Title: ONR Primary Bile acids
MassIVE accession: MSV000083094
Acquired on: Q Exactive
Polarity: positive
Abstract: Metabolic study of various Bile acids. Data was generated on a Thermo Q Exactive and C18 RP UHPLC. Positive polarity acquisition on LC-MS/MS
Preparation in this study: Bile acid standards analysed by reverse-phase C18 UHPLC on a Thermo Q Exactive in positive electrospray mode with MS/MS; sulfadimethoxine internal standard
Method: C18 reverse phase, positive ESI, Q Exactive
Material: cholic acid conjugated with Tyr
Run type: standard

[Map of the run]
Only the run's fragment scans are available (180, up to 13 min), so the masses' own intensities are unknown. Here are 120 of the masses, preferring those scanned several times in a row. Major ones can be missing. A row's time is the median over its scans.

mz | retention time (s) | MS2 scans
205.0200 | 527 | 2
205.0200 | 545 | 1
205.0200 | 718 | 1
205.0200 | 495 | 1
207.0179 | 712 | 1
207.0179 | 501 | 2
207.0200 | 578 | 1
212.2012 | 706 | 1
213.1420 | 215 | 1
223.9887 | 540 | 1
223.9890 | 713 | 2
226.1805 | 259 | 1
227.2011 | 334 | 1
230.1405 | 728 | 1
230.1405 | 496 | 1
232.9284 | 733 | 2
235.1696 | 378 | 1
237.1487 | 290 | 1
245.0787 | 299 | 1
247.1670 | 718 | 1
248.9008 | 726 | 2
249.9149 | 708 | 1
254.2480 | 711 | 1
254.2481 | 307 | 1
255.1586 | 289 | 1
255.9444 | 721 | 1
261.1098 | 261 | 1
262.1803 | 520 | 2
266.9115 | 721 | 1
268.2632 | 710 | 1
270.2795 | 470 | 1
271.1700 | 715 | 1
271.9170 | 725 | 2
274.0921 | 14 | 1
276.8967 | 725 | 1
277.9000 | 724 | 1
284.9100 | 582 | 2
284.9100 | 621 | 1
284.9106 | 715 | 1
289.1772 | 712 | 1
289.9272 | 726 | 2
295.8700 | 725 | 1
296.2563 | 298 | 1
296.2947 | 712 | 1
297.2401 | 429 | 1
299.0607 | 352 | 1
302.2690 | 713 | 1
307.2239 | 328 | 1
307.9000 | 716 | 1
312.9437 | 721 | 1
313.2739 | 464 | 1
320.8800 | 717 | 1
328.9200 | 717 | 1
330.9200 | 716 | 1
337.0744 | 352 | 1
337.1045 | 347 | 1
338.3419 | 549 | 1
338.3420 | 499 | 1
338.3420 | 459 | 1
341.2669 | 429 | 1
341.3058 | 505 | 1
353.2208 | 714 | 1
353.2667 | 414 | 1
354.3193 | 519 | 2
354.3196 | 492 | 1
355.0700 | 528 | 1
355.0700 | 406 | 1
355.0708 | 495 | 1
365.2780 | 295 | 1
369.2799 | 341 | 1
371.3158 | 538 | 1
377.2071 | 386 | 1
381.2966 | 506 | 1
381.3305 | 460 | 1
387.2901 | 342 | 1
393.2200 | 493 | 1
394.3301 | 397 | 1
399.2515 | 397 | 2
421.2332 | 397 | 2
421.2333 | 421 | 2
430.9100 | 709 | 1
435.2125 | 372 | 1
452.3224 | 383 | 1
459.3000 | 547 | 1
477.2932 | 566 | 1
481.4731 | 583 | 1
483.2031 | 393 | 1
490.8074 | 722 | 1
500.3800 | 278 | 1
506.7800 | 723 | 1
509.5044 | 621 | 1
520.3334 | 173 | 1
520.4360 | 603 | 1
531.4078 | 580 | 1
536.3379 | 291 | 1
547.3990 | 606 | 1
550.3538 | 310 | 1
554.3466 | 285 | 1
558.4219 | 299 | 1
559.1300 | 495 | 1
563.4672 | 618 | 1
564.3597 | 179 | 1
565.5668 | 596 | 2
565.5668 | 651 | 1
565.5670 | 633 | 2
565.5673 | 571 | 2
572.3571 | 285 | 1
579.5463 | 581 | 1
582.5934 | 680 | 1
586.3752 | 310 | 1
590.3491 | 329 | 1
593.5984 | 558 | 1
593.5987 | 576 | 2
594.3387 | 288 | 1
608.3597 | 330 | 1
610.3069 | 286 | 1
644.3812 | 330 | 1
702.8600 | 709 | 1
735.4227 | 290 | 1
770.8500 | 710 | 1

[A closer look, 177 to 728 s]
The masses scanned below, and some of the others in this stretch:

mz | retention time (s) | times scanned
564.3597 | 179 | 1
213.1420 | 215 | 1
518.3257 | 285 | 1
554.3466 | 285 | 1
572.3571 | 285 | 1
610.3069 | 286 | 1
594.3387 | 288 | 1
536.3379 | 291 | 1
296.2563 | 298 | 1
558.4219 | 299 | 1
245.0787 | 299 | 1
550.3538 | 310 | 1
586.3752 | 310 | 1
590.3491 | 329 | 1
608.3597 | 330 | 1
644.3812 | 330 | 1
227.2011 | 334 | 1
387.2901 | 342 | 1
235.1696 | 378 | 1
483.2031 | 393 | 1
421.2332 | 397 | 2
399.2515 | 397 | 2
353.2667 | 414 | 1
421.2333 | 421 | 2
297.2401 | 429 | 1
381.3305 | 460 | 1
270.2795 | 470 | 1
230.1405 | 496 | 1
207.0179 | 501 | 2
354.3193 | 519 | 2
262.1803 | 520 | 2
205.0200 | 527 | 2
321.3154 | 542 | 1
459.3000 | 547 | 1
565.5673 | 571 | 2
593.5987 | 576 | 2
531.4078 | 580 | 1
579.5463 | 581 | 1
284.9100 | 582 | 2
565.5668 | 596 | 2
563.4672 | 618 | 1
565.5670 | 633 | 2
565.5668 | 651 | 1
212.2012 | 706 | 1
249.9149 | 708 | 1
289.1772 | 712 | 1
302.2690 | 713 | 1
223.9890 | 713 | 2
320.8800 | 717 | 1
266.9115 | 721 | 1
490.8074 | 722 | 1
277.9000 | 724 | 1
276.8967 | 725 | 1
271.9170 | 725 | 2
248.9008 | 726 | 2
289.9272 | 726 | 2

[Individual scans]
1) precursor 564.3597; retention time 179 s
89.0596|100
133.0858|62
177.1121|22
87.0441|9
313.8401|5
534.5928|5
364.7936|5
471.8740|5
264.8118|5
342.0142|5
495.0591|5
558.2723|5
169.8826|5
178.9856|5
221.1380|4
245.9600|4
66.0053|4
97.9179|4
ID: [M+NH4]+ of C24H50O13, probably dodecaethylene glycol, OCCOCCOCCOCCOCCOCCOCCOCCOCCOCCOCCOCCO. A better scan would help confirm this.
Peak formulas, by exact mass: 221.1380 C10H21O5+ (piece *CCOCCOCCOCCOCCO); 177.1121 C8H17O4+ (piece *CCOCCOCCOCCO); 133.0858 C6H13O3+ (piece *CCOCCOCCO); 89.0596 C4H9O2+ (piece *CCOCCO); 87.0441 C4H7O2+
Ranked candidates for C24H50O13 [M+NH4]+: 0.76 dodecaethylene glycol, OCCOCCOCCOCCOCCOCCOCCOCCOCCOCCOCCOCCO; 0.05 COC(COCCOCCOCCOCCOCCOCCOCCOCCOCCOCCO)OC; 0.05 OCCOCCOCCOCCOCCOCCCCOCCOCCOCCOCCOCCOO; 0.14 not listed

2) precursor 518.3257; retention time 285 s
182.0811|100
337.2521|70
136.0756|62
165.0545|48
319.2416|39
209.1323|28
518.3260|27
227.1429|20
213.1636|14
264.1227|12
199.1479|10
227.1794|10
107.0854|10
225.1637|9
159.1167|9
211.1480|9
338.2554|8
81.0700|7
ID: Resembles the [M+H-2H2O]+ spectrum of Tyr-DCA (CC(CCC(=O)NC(Cc1ccc(O)cc1)C(=O)O)C1CCC2C3CCC4CC(O)CCC4(C)C3CC(O)C12C, m/z 520.3421); the precursor differs by -H2. That gives C33H44NO4+. Treat the relationship as a lead only.
Peak formulas, by exact mass: 518.3260 C33H44NO4+ precursor; 337.2521 C24H33O+ (C9H11NO3 lost); 319.2416 C24H31+ (C9H13NO4 lost); 264.1227 C14H18NO4+; 227.1794 C17H23+; 227.1429 C16H19O+; 225.1637 C17H21+; 213.1636 C16H21+; 211.1480 C16H19+; 209.1323 C16H17+; 199.1479 C15H19+; 182.0811 C9H12NO3+; 165.0545 C9H9O3+; 159.1167 C12H15+; 136.0756 C8H10NO+; 107.0854 C8H11+; 81.0700 C6H9+

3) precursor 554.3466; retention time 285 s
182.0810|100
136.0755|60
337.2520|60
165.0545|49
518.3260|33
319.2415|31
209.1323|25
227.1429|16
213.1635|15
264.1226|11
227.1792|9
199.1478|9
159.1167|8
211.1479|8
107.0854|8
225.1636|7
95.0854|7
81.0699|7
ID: Neutral formula C33H49NO7 ([M+H-H2O]+); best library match Tyr-CA, SMILES CC(CCC(=O)NC(Cc1ccc(O)cc1)C(=O)O)C1CCC2C3C(O)CC4CC(O)CCC4(C)C3CC(O)C12C. Isomers are not excluded.
Peak formulas, by exact mass: 518.3260 C33H44NO4+ (2 H2O lost); 337.2520 C24H33O+; 319.2415 C24H31+; 264.1226 C14H18NO4+ (piece *C(C)CCC(=O)NC(Cc1ccc(O)cc1)C(=O)O); 227.1792 C17H23+; 227.1429 C16H19O+; 225.1636 C17H21+; 213.1635 C16H21+; 211.1479 C16H19+; 209.1323 C16H17+; 199.1478 C15H19+; 182.0810 C9H12NO3+ (piece *NC(Cc1ccc(O)cc1)C(=O)O); 165.0545 C9H9O3+ (piece *C(Cc1ccc(O)cc1)C(=O)O); 159.1167 C12H15+; 136.0755 C8H10NO+ tyrosine immonium; 107.0854 C8H11+; 95.0854 C7H11+; 81.0699 C6H9+

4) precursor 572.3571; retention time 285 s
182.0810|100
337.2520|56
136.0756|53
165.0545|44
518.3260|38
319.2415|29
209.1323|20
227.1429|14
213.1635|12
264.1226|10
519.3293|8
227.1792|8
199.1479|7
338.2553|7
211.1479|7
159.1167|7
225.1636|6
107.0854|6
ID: Comes out with scan 3, and the two masses fit one molecule, C33H49NO7, as [M+H-H2O]+ there and [M+H]+ here. Putatively Tyr-CA (C33H49NO7, [M+H]+): CC(CCC(=O)NC(Cc1ccc(O)cc1)C(=O)O)C1CCC2C3C(O)CC4CC(O)CCC4(C)C3CC(O)C12C.
Peak formulas, by exact mass: 518.3260 C33H44NO4+ (3 H2O lost); 337.2520 C24H33O+; 319.2415 C24H31+; 264.1226 C14H18NO4+ (piece *C(C)CCC(=O)NC(Cc1ccc(O)cc1)C(=O)O); 227.1792 C17H23+; 227.1429 C16H19O+; 225.1636 C17H21+; 213.1635 C16H21+; 211.1479 C16H19+; 209.1323 C16H17+; 199.1479 C15H19+; 182.0810 C9H12NO3+ (piece *NC(Cc1ccc(O)cc1)C(=O)O); 165.0545 C9H9O3+ (piece *C(Cc1ccc(O)cc1)C(=O)O); 159.1167 C12H15+; 136.0756 C8H10NO+ tyrosine immonium; 107.0854 C8H11+

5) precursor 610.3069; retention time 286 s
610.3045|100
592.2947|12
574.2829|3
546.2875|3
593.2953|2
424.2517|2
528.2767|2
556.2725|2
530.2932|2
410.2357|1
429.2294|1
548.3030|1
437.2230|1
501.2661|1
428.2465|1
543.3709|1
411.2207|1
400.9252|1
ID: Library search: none. Ranked ion formulas (unconfirmed): C31H48NO9S+ 0.08. Neutral losses: H2O to 592.2947.

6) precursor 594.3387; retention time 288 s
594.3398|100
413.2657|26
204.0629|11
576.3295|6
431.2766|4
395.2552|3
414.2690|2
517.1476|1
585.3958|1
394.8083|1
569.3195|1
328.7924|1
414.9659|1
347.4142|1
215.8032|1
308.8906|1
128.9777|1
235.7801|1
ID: Level 3: C33H49NO7 | [M+Na]+ | Tyr-CA or isomer | CC(CCC(=O)NC(Cc1ccc(O)cc1)C(=O)O)C1CCC2C3C(O)CC4CC(O)CCC4(C)C3CC(O)C12C.
Peak formulas, by exact mass: 594.3398 C33H49NNaO7+ precursor; 576.3295 C33H47NNaO6+ (H2O lost); 431.2766 C24H40NaO5+ (C9H9NO2 lost); 413.2657 C24H38NaO4+ (C9H11NO3 lost); 395.2552 C24H36NaO3+ (C9H13NO4 lost); 204.0629 C9H11NNaO3+

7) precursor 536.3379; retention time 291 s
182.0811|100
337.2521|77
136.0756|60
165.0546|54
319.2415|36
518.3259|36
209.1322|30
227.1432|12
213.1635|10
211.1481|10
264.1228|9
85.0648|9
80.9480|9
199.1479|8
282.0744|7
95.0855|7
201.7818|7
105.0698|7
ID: Ion formula C33H46NO5+; adduct and structure open. Likely class: Steroids and steroid derivatives.
Peak formulas, by exact mass: 518.3259 C33H44NO4+ (H2O lost); 337.2521 C24H33O+ (C9H13NO4 lost); 319.2415 C24H31+; 264.1228 C14H18NO4+; 227.1432 C16H19O+; 213.1635 C16H21+; 211.1481 C16H19+; 209.1322 C16H17+; 199.1479 C15H19+; 182.0811 C9H12NO3+; 165.0546 C9H9O3+; 136.0756 C8H10NO+; 105.0698 C8H9+; 95.0855 C7H11+; 85.0648 C5H9O+

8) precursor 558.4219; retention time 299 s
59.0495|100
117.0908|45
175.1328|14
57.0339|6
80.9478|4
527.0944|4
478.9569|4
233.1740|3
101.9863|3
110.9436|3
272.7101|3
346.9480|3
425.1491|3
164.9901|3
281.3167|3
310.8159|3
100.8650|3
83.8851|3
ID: C27H56O10, seen as [M+NH4]+; assigned to PPG (9), CC(O)COC(C)COC(C)COC(C)COC(C)COC(C)COC(C)COC(C)COC(C)CO. Likely class: Organooxygen compounds.
Peak formulas, by exact mass: 175.1328 C9H19O3+; 117.0908 C6H13O2+; 59.0495 C3H7O+; 57.0339 C3H5O+
Ranked candidates for C27H56O10 [M+NH4]+: 0.95 PPG (9), CC(O)COC(C)COC(C)COC(C)COC(C)COC(C)COC(C)COC(C)COC(C)CO; 0.05 not listed

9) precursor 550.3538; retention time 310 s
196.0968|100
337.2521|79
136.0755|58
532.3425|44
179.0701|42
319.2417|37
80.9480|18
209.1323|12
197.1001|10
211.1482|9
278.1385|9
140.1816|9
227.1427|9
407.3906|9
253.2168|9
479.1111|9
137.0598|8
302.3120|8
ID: Tentative composition C34H48NO5+. Likely class: Steroids and steroid derivatives.
Peak formulas, by exact mass: 532.3425 C34H46NO4+ (H2O lost); 337.2521 C24H33O+; 319.2417 C24H31+; 278.1385 C15H20NO4+; 253.2168 C16H29O2+; 227.1427 C16H19O+; 211.1482 C16H19+; 209.1323 C16H17+; 196.0968 C10H14NO3+; 179.0701 C10H11O3+; 137.0598 C8H9O2+; 136.0755 C8H10NO+

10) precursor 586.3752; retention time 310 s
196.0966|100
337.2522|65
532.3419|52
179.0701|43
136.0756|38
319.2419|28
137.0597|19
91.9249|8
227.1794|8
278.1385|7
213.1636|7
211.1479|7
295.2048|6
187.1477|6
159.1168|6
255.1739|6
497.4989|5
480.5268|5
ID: Ion C34H52NO7+, likely [M+H]+ of C34H51NO7; structure open. Likely class: Steroids and steroid derivatives.
Peak formulas, by exact mass: 532.3419 C34H46NO4+ (3 H2O lost); 337.2522 C24H33O+; 319.2419 C24H31+; 295.2048 C21H27O+; 278.1385 C15H20NO4+; 255.1739 C18H23O+; 227.1794 C17H23+; 213.1636 C16H21+; 211.1479 C16H19+; 196.0966 C10H14NO3+; 187.1477 C14H19+; 179.0701 C10H11O3+; 159.1168 C12H15+; 137.0597 C8H9O2+; 136.0756 C8H10NO+
Ranked candidates for C34H51NO7 [M+H]+: 0.11 COC(=O)C(Cc1ccc(O)cc1)NC(=O)CCC(C)C1CCC2C3C(O)CC4CC(O)CCC4(C)C3CC(O)C12C (in silico); 0.08 COc1ccc(CC(NC(=O)CCC(C)C2CCC3C4C(O)CC5CC(O)CCC5(C)C4CC(O)C23C)C(=O)O)cc1 (in silico); 0.04 CC(CCC(=O)O)C1CCC2C3C(O)CC4CC(OCCNC(=O)Cc5ccc(O)cc5)CCC4(C)C3CC(O)C12C; 0.77 not listed

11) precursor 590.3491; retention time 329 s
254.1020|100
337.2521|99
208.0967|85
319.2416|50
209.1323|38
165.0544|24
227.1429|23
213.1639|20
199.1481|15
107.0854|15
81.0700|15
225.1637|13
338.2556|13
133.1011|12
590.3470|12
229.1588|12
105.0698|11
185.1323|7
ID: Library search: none. Ranked ion formulas (unconfirmed): C36H48NO6+ 0.29. Fragments with one fitting formula: 133.1011 C10H13+, 107.0854 C8H11+, 105.0698 C8H9+, 81.0700 C6H9+.

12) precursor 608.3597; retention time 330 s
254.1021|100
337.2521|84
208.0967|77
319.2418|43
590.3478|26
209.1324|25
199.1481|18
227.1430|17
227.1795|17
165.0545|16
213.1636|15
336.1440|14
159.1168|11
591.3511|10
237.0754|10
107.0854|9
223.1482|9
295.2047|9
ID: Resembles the [M+H-2H2O]+ spectrum of Ldopa-ca (CC(CCC(=O)NC(Cc1ccc(O)c(O)c1)C(=O)O)C1CCC2C3C(O)CC4CC(O)CCC4(C)C3CC(O)C12C, m/z 552.3320); the precursor differs by +C3H4O. That gives C36H50NO7+. The formula is firmer than the structure.
Peak formulas, by exact mass: 590.3478 C36H48NO6+ (H2O lost); 337.2521 C24H33O+; 336.1440 C17H22NO6+; 319.2418 C24H31+; 295.2047 C21H27O+; 254.1021 C12H16NO5+; 237.0754 C12H13O5+; 227.1795 C17H23+; 227.1430 C16H19O+; 213.1636 C16H21+; 209.1324 C16H17+; 208.0967 C11H14NO3+; 199.1481 C15H19+; 159.1168 C12H15+; 107.0854 C8H11+

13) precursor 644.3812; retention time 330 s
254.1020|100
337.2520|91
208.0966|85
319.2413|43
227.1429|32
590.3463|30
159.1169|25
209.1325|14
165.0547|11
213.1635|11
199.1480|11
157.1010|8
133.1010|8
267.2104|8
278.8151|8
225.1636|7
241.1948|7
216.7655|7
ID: Formula C36H53NO9 ([M+H]+), rings plus double bonds: 11. No structure assigned.
Peak formulas, by exact mass: 590.3463 C36H48NO6+ (3 H2O lost); 337.2520 C24H33O+; 319.2413 C24H31+; 267.2104 C20H27+; 254.1020 C12H16NO5+; 241.1948 C18H25+; 227.1429 C16H19O+; 225.1636 C17H21+; 213.1635 C16H21+; 209.1325 C16H17+; 208.0966 C11H14NO3+; 199.1480 C15H19+; 165.0547 C9H9O3+; 159.1169 C12H15+; 157.1010 C12H13+; 133.1010 C10H13+

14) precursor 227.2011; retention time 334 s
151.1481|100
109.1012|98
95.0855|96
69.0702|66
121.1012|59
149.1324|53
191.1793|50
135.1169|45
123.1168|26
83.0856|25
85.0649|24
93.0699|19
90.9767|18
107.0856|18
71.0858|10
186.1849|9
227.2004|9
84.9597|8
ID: Ion C14H27O2+, likely [M+H]+ of C14H26O2; structure open.
Peak formulas, by exact mass: 227.2004 C14H27O2+ precursor; 191.1793 C14H23+ (2 H2O lost); 151.1481 C11H19+ (C3H8O2 lost); 149.1324 C11H17+; 123.1168 C9H15+ (C5H12O2 lost); 121.1012 C9H13+; 109.1012 C8H13+ (C6H14O2 lost); 107.0856 C8H11+; 95.0855 C7H11+ (C7H16O2 lost); 93.0699 C7H9+; 85.0649 C5H9O+ (C9H18O lost); 83.0856 C6H11+ (C8H16O2 lost); 71.0858 C5H11+ (C9H16O2 lost); 69.0702 C5H9+ (C9H18O2 lost)

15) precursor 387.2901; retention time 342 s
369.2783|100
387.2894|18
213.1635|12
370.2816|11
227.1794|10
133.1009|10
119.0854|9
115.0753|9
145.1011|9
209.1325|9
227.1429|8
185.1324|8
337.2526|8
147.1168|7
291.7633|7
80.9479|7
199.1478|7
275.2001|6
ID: Ion formula C25H39O3+; adduct and structure open. Likely class: Steroids and steroid derivatives.
Peak formulas, by exact mass: 387.2894 C25H39O3+ precursor; 369.2783 C25H37O2+ (H2O lost); 337.2526 C24H33O+; 275.2001 C18H27O2+ (C7H12O lost); 227.1794 C17H23+ (C8H16O3 lost); 227.1429 C16H19O+ (C9H20O2 lost); 213.1635 C16H21+ (C9H18O3 lost); 209.1325 C16H17+; 199.1478 C15H19+ (C10H20O3 lost); 185.1324 C14H17+; 147.1168 C11H15+; 145.1011 C11H13+; 133.1009 C10H13+; 119.0854 C9H11+; 115.0753 C6H11O2+

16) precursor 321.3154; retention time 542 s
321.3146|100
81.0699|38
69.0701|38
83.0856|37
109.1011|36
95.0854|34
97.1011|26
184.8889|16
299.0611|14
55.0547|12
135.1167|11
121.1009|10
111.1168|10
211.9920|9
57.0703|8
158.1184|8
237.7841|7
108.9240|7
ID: Ion formula C22H41O+; adduct and structure open.
Peak formulas, by exact mass: 321.3146 C22H41O+ precursor; 135.1167 C10H15+ (C12H26O lost); 121.1009 C9H13+; 111.1168 C8H15+; 109.1011 C8H13+; 97.1011 C7H13+; 95.0854 C7H11+; 83.0856 C6H11+; 81.0699 C6H9+; 69.0701 C5H9+; 57.0703 C4H9+; 55.0547 C4H7+

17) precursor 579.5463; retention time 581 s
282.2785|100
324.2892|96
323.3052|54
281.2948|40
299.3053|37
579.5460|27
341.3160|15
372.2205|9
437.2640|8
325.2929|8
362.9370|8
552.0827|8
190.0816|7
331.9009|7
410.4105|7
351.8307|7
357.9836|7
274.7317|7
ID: Ion C36H71N2O3+, likely [M+H]+ of C36H70N2O3; structure open. Likely class: Fatty Acyls.
Peak formulas, by exact mass: 579.5460 C36H71N2O3+ precursor; 341.3160 C20H41N2O2+; 324.2892 C20H38NO2+; 323.3052 C20H39N2O+; 299.3053 C18H39N2O+; 282.2785 C18H36NO+; 281.2948 C18H37N2+
Ranked candidates for C36H70N2O3 [M+H]+: 0.22 CCCCCCCCCCCCCCCC(=O)NCCN(C(C)=O)C(=O)CCCCCCCCCCCCCCC (in silico); 0.78 not listed

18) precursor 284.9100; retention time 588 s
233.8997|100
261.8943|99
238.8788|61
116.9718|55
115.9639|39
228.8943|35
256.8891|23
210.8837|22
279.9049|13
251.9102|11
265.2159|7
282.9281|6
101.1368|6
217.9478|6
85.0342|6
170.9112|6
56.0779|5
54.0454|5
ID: Likely inorganic or metal-containing ion.

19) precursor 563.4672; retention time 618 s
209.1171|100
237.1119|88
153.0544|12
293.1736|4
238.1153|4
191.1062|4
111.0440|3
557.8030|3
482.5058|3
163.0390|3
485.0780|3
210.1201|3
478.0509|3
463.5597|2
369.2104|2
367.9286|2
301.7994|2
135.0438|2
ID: Ion formula C35H63O5+; adduct and structure open.
Peak formulas, by exact mass: 293.1736 C17H25O4+; 237.1119 C13H17O4+; 209.1171 C12H17O3+; 153.0544 C8H9O3+

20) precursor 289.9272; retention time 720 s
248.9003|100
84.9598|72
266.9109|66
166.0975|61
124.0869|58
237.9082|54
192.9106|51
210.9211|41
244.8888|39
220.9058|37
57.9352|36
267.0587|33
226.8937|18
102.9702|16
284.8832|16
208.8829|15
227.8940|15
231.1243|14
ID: Likely inorganic or metal-containing ion.

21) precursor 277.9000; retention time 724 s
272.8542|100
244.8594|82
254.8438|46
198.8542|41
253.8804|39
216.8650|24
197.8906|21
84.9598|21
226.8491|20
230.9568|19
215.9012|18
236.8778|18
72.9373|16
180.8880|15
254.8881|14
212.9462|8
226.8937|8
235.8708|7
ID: Likely inorganic or metal-containing ion.

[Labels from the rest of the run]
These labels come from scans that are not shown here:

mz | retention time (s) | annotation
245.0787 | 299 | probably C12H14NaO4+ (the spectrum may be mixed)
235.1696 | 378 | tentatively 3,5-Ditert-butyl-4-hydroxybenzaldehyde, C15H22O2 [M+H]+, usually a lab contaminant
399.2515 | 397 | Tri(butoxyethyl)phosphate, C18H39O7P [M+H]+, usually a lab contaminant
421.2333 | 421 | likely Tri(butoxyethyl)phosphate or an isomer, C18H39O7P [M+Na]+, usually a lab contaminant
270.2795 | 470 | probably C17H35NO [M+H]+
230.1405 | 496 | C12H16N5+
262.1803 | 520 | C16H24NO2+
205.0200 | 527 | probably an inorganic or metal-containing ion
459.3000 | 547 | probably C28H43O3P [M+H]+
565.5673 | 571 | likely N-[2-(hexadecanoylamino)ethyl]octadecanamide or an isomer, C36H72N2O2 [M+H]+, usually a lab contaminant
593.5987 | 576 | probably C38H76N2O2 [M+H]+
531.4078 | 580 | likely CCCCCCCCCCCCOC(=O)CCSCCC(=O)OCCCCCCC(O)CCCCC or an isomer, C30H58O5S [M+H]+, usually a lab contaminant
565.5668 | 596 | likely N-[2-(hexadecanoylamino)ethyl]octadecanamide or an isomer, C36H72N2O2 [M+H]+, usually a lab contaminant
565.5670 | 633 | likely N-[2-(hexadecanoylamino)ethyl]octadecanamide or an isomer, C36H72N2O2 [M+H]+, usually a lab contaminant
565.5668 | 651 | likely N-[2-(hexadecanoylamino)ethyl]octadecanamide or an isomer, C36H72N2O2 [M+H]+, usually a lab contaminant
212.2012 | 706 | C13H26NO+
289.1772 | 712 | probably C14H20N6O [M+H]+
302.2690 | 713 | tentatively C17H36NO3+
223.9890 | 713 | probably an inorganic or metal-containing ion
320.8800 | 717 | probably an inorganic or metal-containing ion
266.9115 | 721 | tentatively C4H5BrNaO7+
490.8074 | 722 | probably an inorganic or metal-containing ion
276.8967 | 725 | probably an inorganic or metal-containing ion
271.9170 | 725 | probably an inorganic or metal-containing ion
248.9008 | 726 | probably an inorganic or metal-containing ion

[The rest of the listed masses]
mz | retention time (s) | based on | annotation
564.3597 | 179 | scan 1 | likely dodecaethylene glycol, C24H50O13 [M+NH4]+, usually a lab contaminant
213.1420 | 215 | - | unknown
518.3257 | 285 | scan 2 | C33H44NO4+
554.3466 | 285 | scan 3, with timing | probably [M+H-H2O]+ of the molecule that gives 572.3571 (putatively Tyr-CA)
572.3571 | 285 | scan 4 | putatively Tyr-CA, C33H49NO7 [M+H]+
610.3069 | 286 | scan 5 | unknown
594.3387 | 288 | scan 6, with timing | probably [M+Na]+ of the molecule that gives 572.3571 (putatively Tyr-CA)
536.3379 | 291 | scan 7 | C33H46NO5+
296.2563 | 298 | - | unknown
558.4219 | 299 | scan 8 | PPG (9), C27H56O10 [M+NH4]+, usually a lab contaminant
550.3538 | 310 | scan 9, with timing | probably [M+H-2H2O]+ of the molecule that gives 586.3752 (C34H51NO7)
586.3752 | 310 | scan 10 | probably C34H51NO7 [M+H]+
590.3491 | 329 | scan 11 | unknown
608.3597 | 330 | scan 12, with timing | probably [M+H-2H2O]+ of the molecule that gives 644.3812 (C36H53NO9)
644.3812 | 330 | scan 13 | probably C36H53NO9 [M+H]+
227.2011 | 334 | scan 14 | probably C14H26O2 [M+H]+
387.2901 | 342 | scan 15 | C25H39O3+
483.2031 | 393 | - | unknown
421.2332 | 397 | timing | probably [M+Na]+ of the molecule that gives 399.2515 (Tri(butoxyethyl)phosphate), usually a lab contaminant
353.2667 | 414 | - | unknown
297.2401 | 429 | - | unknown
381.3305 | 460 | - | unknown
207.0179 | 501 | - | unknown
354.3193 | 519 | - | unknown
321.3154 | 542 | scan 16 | C22H41O+
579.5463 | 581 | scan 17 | probably C36H70N2O3 [M+H]+
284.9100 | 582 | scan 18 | probably an inorganic or metal-containing ion
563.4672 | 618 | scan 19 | C35H63O5+
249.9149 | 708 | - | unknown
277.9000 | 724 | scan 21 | probably an inorganic or metal-containing ion
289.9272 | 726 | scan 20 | probably an inorganic or metal-containing ion

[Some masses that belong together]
- At 285 s, 3 masses probably come from one molecule, putatively Tyr-CA (C33H49NO7): 572.3571 [M+H]+, 594.3387 [M+Na]+ and 554.3466 [M+H-H2O]+.
- At 310 s, 2 masses probably come from one molecule, C34H51NO7: 586.3752 [M+H]+ and 550.3538 [M+H-2H2O]+.
- At 330 s, 2 masses probably come from one molecule, C36H53NO9: 644.3812 [M+H]+ and 608.3597 [M+H-2H2O]+.
- At 397 s, 2 masses probably come from one molecule, Tri(butoxyethyl)phosphate (C18H39O7P), usually a lab contaminant: 399.2515 [M+H]+ and 421.2332 [M+Na]+.